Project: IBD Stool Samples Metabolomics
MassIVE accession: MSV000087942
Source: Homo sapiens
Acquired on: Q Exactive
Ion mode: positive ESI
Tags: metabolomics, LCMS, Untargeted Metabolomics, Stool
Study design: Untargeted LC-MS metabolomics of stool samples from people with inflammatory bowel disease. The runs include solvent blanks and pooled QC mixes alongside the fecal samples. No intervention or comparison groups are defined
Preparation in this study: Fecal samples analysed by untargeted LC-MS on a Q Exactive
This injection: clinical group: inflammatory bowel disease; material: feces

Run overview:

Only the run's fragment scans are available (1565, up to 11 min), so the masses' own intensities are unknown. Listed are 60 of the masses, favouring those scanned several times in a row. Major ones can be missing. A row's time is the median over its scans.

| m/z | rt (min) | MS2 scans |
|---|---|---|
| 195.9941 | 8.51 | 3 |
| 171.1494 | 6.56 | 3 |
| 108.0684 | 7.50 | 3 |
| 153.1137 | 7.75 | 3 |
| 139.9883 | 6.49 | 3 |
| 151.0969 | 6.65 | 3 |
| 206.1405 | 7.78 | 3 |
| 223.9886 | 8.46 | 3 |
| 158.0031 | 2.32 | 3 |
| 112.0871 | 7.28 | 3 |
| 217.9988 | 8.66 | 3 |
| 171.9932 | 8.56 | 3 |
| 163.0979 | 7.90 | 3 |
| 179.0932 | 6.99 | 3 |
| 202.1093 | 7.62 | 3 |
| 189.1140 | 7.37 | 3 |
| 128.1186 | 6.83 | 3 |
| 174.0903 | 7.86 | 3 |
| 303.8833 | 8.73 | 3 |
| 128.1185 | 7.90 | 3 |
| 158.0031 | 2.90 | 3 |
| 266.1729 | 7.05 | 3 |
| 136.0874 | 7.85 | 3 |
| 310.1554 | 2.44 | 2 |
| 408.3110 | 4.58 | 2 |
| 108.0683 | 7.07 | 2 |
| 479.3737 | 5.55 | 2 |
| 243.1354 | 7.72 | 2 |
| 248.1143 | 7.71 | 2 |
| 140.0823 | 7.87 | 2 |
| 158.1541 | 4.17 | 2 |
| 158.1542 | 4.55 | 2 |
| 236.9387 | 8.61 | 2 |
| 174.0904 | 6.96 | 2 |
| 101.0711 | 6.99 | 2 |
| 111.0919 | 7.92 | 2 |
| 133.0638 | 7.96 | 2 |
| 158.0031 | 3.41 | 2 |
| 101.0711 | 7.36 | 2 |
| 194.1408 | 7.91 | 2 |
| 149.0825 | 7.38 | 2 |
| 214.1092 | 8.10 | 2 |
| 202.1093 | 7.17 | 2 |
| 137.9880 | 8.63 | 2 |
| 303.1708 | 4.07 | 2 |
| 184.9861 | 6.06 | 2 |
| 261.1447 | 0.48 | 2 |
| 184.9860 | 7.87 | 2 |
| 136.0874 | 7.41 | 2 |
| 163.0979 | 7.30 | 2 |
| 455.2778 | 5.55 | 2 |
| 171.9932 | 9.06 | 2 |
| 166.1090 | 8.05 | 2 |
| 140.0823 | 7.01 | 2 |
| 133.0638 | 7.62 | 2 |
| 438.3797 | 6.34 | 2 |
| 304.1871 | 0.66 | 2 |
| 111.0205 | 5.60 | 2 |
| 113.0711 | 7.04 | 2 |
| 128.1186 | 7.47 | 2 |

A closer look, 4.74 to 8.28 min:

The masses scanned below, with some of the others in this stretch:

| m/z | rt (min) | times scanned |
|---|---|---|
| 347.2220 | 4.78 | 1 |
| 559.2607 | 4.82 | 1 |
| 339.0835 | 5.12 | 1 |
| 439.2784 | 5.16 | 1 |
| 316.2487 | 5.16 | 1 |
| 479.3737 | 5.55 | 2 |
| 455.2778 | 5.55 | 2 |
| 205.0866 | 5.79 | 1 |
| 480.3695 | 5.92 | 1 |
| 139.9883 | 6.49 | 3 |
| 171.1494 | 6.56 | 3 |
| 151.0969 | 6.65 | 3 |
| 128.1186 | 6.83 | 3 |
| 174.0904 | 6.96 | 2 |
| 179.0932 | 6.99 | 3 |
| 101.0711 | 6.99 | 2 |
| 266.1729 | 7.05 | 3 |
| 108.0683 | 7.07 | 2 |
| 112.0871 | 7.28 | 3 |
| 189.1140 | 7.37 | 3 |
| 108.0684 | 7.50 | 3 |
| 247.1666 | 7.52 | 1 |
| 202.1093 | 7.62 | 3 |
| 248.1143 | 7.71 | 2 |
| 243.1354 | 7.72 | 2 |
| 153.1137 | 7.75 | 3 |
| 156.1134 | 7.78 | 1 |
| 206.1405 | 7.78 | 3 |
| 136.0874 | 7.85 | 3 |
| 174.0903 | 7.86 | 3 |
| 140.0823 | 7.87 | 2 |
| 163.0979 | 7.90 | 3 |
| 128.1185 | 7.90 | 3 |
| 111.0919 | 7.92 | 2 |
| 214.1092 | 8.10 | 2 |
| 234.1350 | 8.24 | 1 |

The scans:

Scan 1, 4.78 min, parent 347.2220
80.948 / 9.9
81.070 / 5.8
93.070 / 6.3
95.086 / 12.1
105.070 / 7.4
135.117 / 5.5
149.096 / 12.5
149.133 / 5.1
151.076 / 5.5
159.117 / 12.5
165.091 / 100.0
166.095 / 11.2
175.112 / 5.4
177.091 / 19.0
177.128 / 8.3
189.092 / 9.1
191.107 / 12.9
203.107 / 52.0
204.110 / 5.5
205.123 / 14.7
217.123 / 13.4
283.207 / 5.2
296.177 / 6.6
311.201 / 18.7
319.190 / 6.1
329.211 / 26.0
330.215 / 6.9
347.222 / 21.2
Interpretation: Ion C21H31O4+, likely [M+H]+ of C21H30O4; structure open.
Ranked candidates for C21H30O4 [M+H]+: Cc1c(C)c2c(c(C)c1O)C=CC(C)(CCCC(C)CCC(=O)O)O2 (in silico): 0.13 | none of these: 0.87
Peak formulas, by exact mass: 81.070 C6H9+ | 93.070 C7H9+ | 95.086 C7H11+ | 105.070 C8H9+ | 135.117 C10H15+ | 149.096 C10H13O+ | 149.133 C11H17+ | 151.076 C9H11O2+ | 159.117 C12H15+ | 165.091 C10H13O2+ | 175.112 C12H15O+ | 177.091 C11H13O2+ | 177.128 C12H17O+ | 189.092 C12H13O2+ | 191.107 C12H15O2+ | 203.107 C13H15O2+ | 205.123 C13H17O2+ | 217.123 C14H17O2+ | 283.207 C20H27O+ (loss of CH2O2 + H2O) | 311.201 C21H27O2+ (loss of 2 H2O) | 319.190 C19H27O4+ (loss of C2H4) | 329.211 C21H29O3+ (loss of H2O) | 347.222 C21H31O4+ precursor

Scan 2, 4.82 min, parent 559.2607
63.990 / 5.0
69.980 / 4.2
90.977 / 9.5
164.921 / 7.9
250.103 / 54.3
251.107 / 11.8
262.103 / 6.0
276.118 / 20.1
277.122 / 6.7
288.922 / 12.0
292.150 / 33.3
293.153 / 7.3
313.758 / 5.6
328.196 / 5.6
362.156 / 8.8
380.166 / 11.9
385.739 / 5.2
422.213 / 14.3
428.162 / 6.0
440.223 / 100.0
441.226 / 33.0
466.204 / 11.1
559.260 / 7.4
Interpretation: Ion C33H36FN2O5+, likely [M+H]+ of C33H35FN2O5; structure open. Likely class: Pyrroles.
Peak formulas, by exact mass: 250.103 C17H13FN+ | 262.103 C18H13FN+ | 276.118 C19H15FN+ | 292.150 C20H19FN+ | 362.156 C23H21FNO2+ | 466.204 C27H29FNO5+ (loss of C6H7N) | 559.260 C33H36FN2O5+ precursor

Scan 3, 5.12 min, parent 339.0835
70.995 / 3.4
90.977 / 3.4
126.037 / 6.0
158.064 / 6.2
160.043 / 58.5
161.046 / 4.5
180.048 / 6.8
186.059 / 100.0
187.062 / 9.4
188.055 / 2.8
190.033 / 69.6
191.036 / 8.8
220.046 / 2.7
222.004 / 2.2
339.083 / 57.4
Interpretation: [M+H]+ of C15H18N2O3S2. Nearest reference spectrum Pyochelin Methyl Ester, COC(=O)C1CSC(C2CSC(c3ccccc3O)=N2)N1C; the fit is partial, so an isomer is as likely. (Organic acids and derivatives > Carboxylic acids and derivatives).
Peak formulas, by exact mass: 70.995 C3H3S+ | 126.037 C6H8NS+ | 158.064 C7H12NOS+ | 160.043 C6H10NO2S+ | 180.048 C9H10NOS+ | 186.059 C8H12NO2S+ | 190.033 C10H8NOS+ | 222.004 C10H8NOS2+ | 339.083 C15H19N2O3S2+ precursor

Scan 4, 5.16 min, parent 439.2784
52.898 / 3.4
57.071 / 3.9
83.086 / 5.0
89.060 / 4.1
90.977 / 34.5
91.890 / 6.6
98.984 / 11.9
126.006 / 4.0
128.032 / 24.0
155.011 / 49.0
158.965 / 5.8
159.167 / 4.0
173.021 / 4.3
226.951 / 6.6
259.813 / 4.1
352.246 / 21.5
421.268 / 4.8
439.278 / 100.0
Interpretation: Ion C21H40N2NaO6+, likely [M+Na]+ of C21H40N2O6; structure open.
Peak formulas, by exact mass: 57.071 C4H9+ | 83.086 C6H11+ | 128.032 C3H7NNaO3+ | 352.246 C18H35NNaO4+ (loss of C3H5NO2) | 421.268 C21H38N2NaO5+ (loss of H2O) | 439.278 C21H40N2NaO6+ precursor

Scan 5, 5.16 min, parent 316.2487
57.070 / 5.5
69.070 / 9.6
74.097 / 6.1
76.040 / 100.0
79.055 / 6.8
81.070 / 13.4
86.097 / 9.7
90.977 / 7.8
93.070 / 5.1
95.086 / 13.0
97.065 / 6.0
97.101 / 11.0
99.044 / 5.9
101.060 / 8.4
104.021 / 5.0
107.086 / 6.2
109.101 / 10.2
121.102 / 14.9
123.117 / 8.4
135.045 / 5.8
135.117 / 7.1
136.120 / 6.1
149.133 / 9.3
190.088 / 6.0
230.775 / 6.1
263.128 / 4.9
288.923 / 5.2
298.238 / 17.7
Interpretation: The ion is C17H34NO4+. Likely class: Carboxylic acids and derivatives.
Peak formulas, by exact mass: 57.070 C4H9+ | 69.070 C5H9+ | 74.097 C4H12N+ | 76.040 C2H6NO2+ | 79.055 C6H7+ | 81.070 C6H9+ | 86.097 C5H12N+ | 93.070 C7H9+ | 95.086 C7H11+ | 97.065 C6H9O+ | 97.101 C7H13+ | 99.044 C5H7O2+ | 101.060 C5H9O2+ | 107.086 C8H11+ | 109.101 C8H13+ | 121.102 C9H13+ | 123.117 C9H15+ | 135.045 C8H7O2+ | 135.117 C10H15+ | 149.133 C11H17+ | 298.238 C17H32NO3+ (loss of H2O)

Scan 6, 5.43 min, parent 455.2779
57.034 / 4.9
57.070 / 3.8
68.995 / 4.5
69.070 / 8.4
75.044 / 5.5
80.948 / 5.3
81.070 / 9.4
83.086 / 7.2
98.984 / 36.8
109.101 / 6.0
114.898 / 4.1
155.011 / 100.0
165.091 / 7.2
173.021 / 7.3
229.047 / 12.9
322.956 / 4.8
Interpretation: Ion C21H44O8P+, likely [M+H]+ of C21H43O8P; structure open. Likely class: Glycerophospholipids.
Peak formulas, by exact mass: 57.034 C3H5O+ | 69.070 C5H9+ | 75.044 C3H7O2+ | 81.070 C6H9+ | 83.086 C6H11+ | 98.984 H4O4P+ | 109.101 C8H13+ | 155.011 C3H8O5P+ | 165.091 C10H13O2+ | 173.021 C3H10O6P+ | 229.047 C6H14O7P+

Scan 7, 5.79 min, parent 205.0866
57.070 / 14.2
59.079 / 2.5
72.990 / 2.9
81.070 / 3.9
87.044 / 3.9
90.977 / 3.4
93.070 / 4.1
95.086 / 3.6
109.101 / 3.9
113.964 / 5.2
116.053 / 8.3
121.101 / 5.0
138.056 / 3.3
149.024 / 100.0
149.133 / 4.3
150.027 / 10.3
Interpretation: [M+H-H2O]+ of C12H14O4; best candidate, uncertain: Monobutyl phthalate, CCCCOC(=O)c1ccccc1C(=O)O. Likely class: Benzene and substituted derivatives.
Ranked candidates for C12H14O4 [M+H-H2O]+: Monobutyl phthalate, CCCCOC(=O)c1ccccc1C(=O)O: 0.54 | none of these: 0.46
Peak formulas, by exact mass: 57.070 C4H9+ | 93.070 C7H9+ | 121.101 C9H13+ (loss of C3O3) | 149.024 C8H5O3+ (loss of C4H8)

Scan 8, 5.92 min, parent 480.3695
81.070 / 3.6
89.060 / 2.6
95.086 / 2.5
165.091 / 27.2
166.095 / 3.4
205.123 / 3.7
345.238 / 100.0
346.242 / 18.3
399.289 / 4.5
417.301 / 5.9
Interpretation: Ion C28H50NO5+, likely [M+NH4]+ of C28H46O5; structure open. Much of the strong signal is not assigned to this ion.

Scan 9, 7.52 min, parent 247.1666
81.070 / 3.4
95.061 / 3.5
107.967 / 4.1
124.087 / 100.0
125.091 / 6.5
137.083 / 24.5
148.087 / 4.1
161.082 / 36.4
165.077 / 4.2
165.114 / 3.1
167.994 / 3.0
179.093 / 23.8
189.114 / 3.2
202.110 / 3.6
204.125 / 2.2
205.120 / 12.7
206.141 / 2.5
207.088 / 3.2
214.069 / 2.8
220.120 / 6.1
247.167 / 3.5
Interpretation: The ion is C12H19N6+. A better scan would help confirm this.
Peak formulas, by exact mass: 124.087 C6H10N3+ | 137.083 C6H9N4+ | 148.087 C8H10N3+ (loss of C4H9N3) | 161.082 C8H9N4+ (loss of C4H10N2) | 205.120 C9H13N6+ (loss of C3H6) | 247.167 C12H19N6+ precursor

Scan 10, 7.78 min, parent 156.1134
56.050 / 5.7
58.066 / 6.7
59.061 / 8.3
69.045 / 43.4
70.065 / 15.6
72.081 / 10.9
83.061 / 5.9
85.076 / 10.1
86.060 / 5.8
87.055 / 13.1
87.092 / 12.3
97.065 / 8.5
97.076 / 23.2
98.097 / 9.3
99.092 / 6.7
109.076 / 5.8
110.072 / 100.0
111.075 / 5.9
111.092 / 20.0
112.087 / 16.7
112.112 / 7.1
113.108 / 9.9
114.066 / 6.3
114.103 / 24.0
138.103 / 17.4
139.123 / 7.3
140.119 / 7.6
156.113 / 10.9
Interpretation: Ion C7H14N3O+, likely [M+H]+ of C7H13N3O; structure open.
Peak formulas, by exact mass: 56.050 C3H6N+ | 58.066 C3H8N+ (loss of C4H6N2O) | 59.061 C2H7N2+ (loss of C5H7NO) | 69.045 C3H5N2+ (loss of C4H9NO) | 70.065 C4H8N+ (loss of C3H6N2O) | 72.081 C4H10N+ (loss of C3H4N2O) | 83.061 C4H7N2+ (loss of C3H7NO) | 85.076 C4H9N2+ (loss of C3H5NO) | 86.060 C4H8NO+ (loss of C3H6N2) | 87.055 C3H7N2O+ (loss of C4H7N) | 87.092 C4H11N2+ (loss of C3H3NO) | 97.065 C6H9O+ (loss of CH5N3) | 97.076 C5H9N2+ (loss of C2H5NO) | 98.097 C6H12N+ (loss of CH2N2O) | 99.092 C5H11N2+ (loss of C2H3NO) | 109.076 C6H9N2+ (loss of CH5NO) | 110.072 C5H8N3+ (loss of C2H6O) | 111.092 C6H11N2+ (loss of CH3NO) | 112.087 C5H10N3+ (loss of C2H4O) | 113.108 C6H13N2+ (loss of HNCO) | 114.066 C4H8N3O+ (loss of C3H6) | 114.103 C5H12N3+ (loss of C2H2O) | 138.103 C7H12N3+ (loss of H2O) | 156.113 C7H14N3O+ precursor

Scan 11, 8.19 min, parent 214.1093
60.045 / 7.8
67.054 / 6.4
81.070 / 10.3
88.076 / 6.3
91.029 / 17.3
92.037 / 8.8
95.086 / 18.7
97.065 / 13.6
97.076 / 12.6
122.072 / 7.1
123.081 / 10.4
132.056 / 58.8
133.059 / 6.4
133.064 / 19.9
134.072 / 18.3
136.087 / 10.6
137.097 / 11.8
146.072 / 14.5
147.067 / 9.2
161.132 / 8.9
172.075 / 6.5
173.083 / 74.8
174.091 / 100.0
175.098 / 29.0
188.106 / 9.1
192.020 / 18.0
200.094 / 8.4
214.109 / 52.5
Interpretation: Tentative formulas, best first: C11H12N5+ 0.51. If right, neutral C11H11N5, [M+H]+. Under C11H12N5+: fragment formulas: 200.094 C10H10N5+, 175.098 C9H11N4+, 173.083 C9H9N4+, 147.067 C7H7N4+, 146.072 C8H8N3+, 136.087 C7H10N3+, 134.072 C7H8N3+, 132.056 C7H6N3+, 122.072 C6H8N3+, 97.076 C5H9N2+, 91.029 C5H3N2+, 81.070 C6H9+, 67.054 C5H7+. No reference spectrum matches.

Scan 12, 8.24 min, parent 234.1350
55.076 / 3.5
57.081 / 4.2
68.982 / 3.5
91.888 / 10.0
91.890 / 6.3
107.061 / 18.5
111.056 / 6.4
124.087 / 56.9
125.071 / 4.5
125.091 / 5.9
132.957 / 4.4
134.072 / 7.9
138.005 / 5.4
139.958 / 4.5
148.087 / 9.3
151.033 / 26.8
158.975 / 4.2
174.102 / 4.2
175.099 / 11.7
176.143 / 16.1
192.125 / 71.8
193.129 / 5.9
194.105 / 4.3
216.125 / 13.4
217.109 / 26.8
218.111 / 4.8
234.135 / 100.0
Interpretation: Ion formula probably C11H16N5O+.
Peak formulas, by exact mass: 107.061 C6H7N2+ | 111.056 C5H7N2O+ | 124.087 C6H10N3+ | 125.071 C6H9N2O+ | 134.072 C7H8N3+ | 148.087 C8H10N3+ (loss of C3H6N2O) | 174.102 C10H12N3+ (loss of CH4N2O) | 175.099 C9H11N4+ (loss of C2H5NO) | 192.125 C9H14N5+ (loss of C2H2O) | 194.105 C8H12N5O+ (loss of C3H4) | 216.125 C11H14N5+ (loss of H2O) | 217.109 C11H13N4O+ (loss of NH3) | 234.135 C11H16N5O+ precursor

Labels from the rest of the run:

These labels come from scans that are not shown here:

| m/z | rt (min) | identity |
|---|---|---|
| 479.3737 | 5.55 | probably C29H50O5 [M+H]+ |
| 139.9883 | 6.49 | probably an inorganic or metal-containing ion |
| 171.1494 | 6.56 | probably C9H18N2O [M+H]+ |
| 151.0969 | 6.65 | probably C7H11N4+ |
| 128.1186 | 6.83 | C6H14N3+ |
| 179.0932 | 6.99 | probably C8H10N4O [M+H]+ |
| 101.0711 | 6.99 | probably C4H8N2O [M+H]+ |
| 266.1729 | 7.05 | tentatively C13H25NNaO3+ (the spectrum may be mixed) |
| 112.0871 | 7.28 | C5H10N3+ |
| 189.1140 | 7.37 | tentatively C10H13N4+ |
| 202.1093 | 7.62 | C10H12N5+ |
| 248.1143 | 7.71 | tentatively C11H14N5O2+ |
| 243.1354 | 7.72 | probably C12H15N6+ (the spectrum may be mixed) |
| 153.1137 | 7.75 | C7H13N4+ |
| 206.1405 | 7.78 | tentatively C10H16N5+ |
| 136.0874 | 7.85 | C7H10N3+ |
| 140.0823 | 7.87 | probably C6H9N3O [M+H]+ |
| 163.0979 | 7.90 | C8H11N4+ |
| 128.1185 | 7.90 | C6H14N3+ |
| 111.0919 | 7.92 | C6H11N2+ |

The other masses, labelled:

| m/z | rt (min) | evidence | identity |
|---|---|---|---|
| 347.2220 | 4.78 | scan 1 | probably C21H30O4 [M+H]+ |
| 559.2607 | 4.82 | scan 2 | probably C33H35FN2O5 [M+H]+ |
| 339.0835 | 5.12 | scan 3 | tentatively Pyochelin Methyl Ester or an isomer, C15H18N2O3S2 [M+H]+ |
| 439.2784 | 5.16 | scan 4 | probably C21H40N2O6 [M+Na]+ |
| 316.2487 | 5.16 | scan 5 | C17H34NO4+ |
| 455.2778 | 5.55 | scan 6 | probably C21H43O8P [M+H]+ |
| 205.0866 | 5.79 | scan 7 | tentatively Monobutyl phthalate, C12H14O4 [M+H-H2O]+, usually a lab contaminant |
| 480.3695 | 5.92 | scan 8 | probably C28H46O5 [M+NH4]+ (the spectrum may be mixed) |
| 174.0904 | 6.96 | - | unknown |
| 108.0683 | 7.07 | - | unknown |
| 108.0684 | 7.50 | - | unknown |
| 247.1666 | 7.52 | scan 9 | probably C12H19N6+ |
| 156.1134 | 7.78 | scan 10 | probably C7H13N3O [M+H]+ |
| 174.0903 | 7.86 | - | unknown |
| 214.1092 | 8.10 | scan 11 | unknown |
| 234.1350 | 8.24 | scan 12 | tentatively C11H16N5O+ |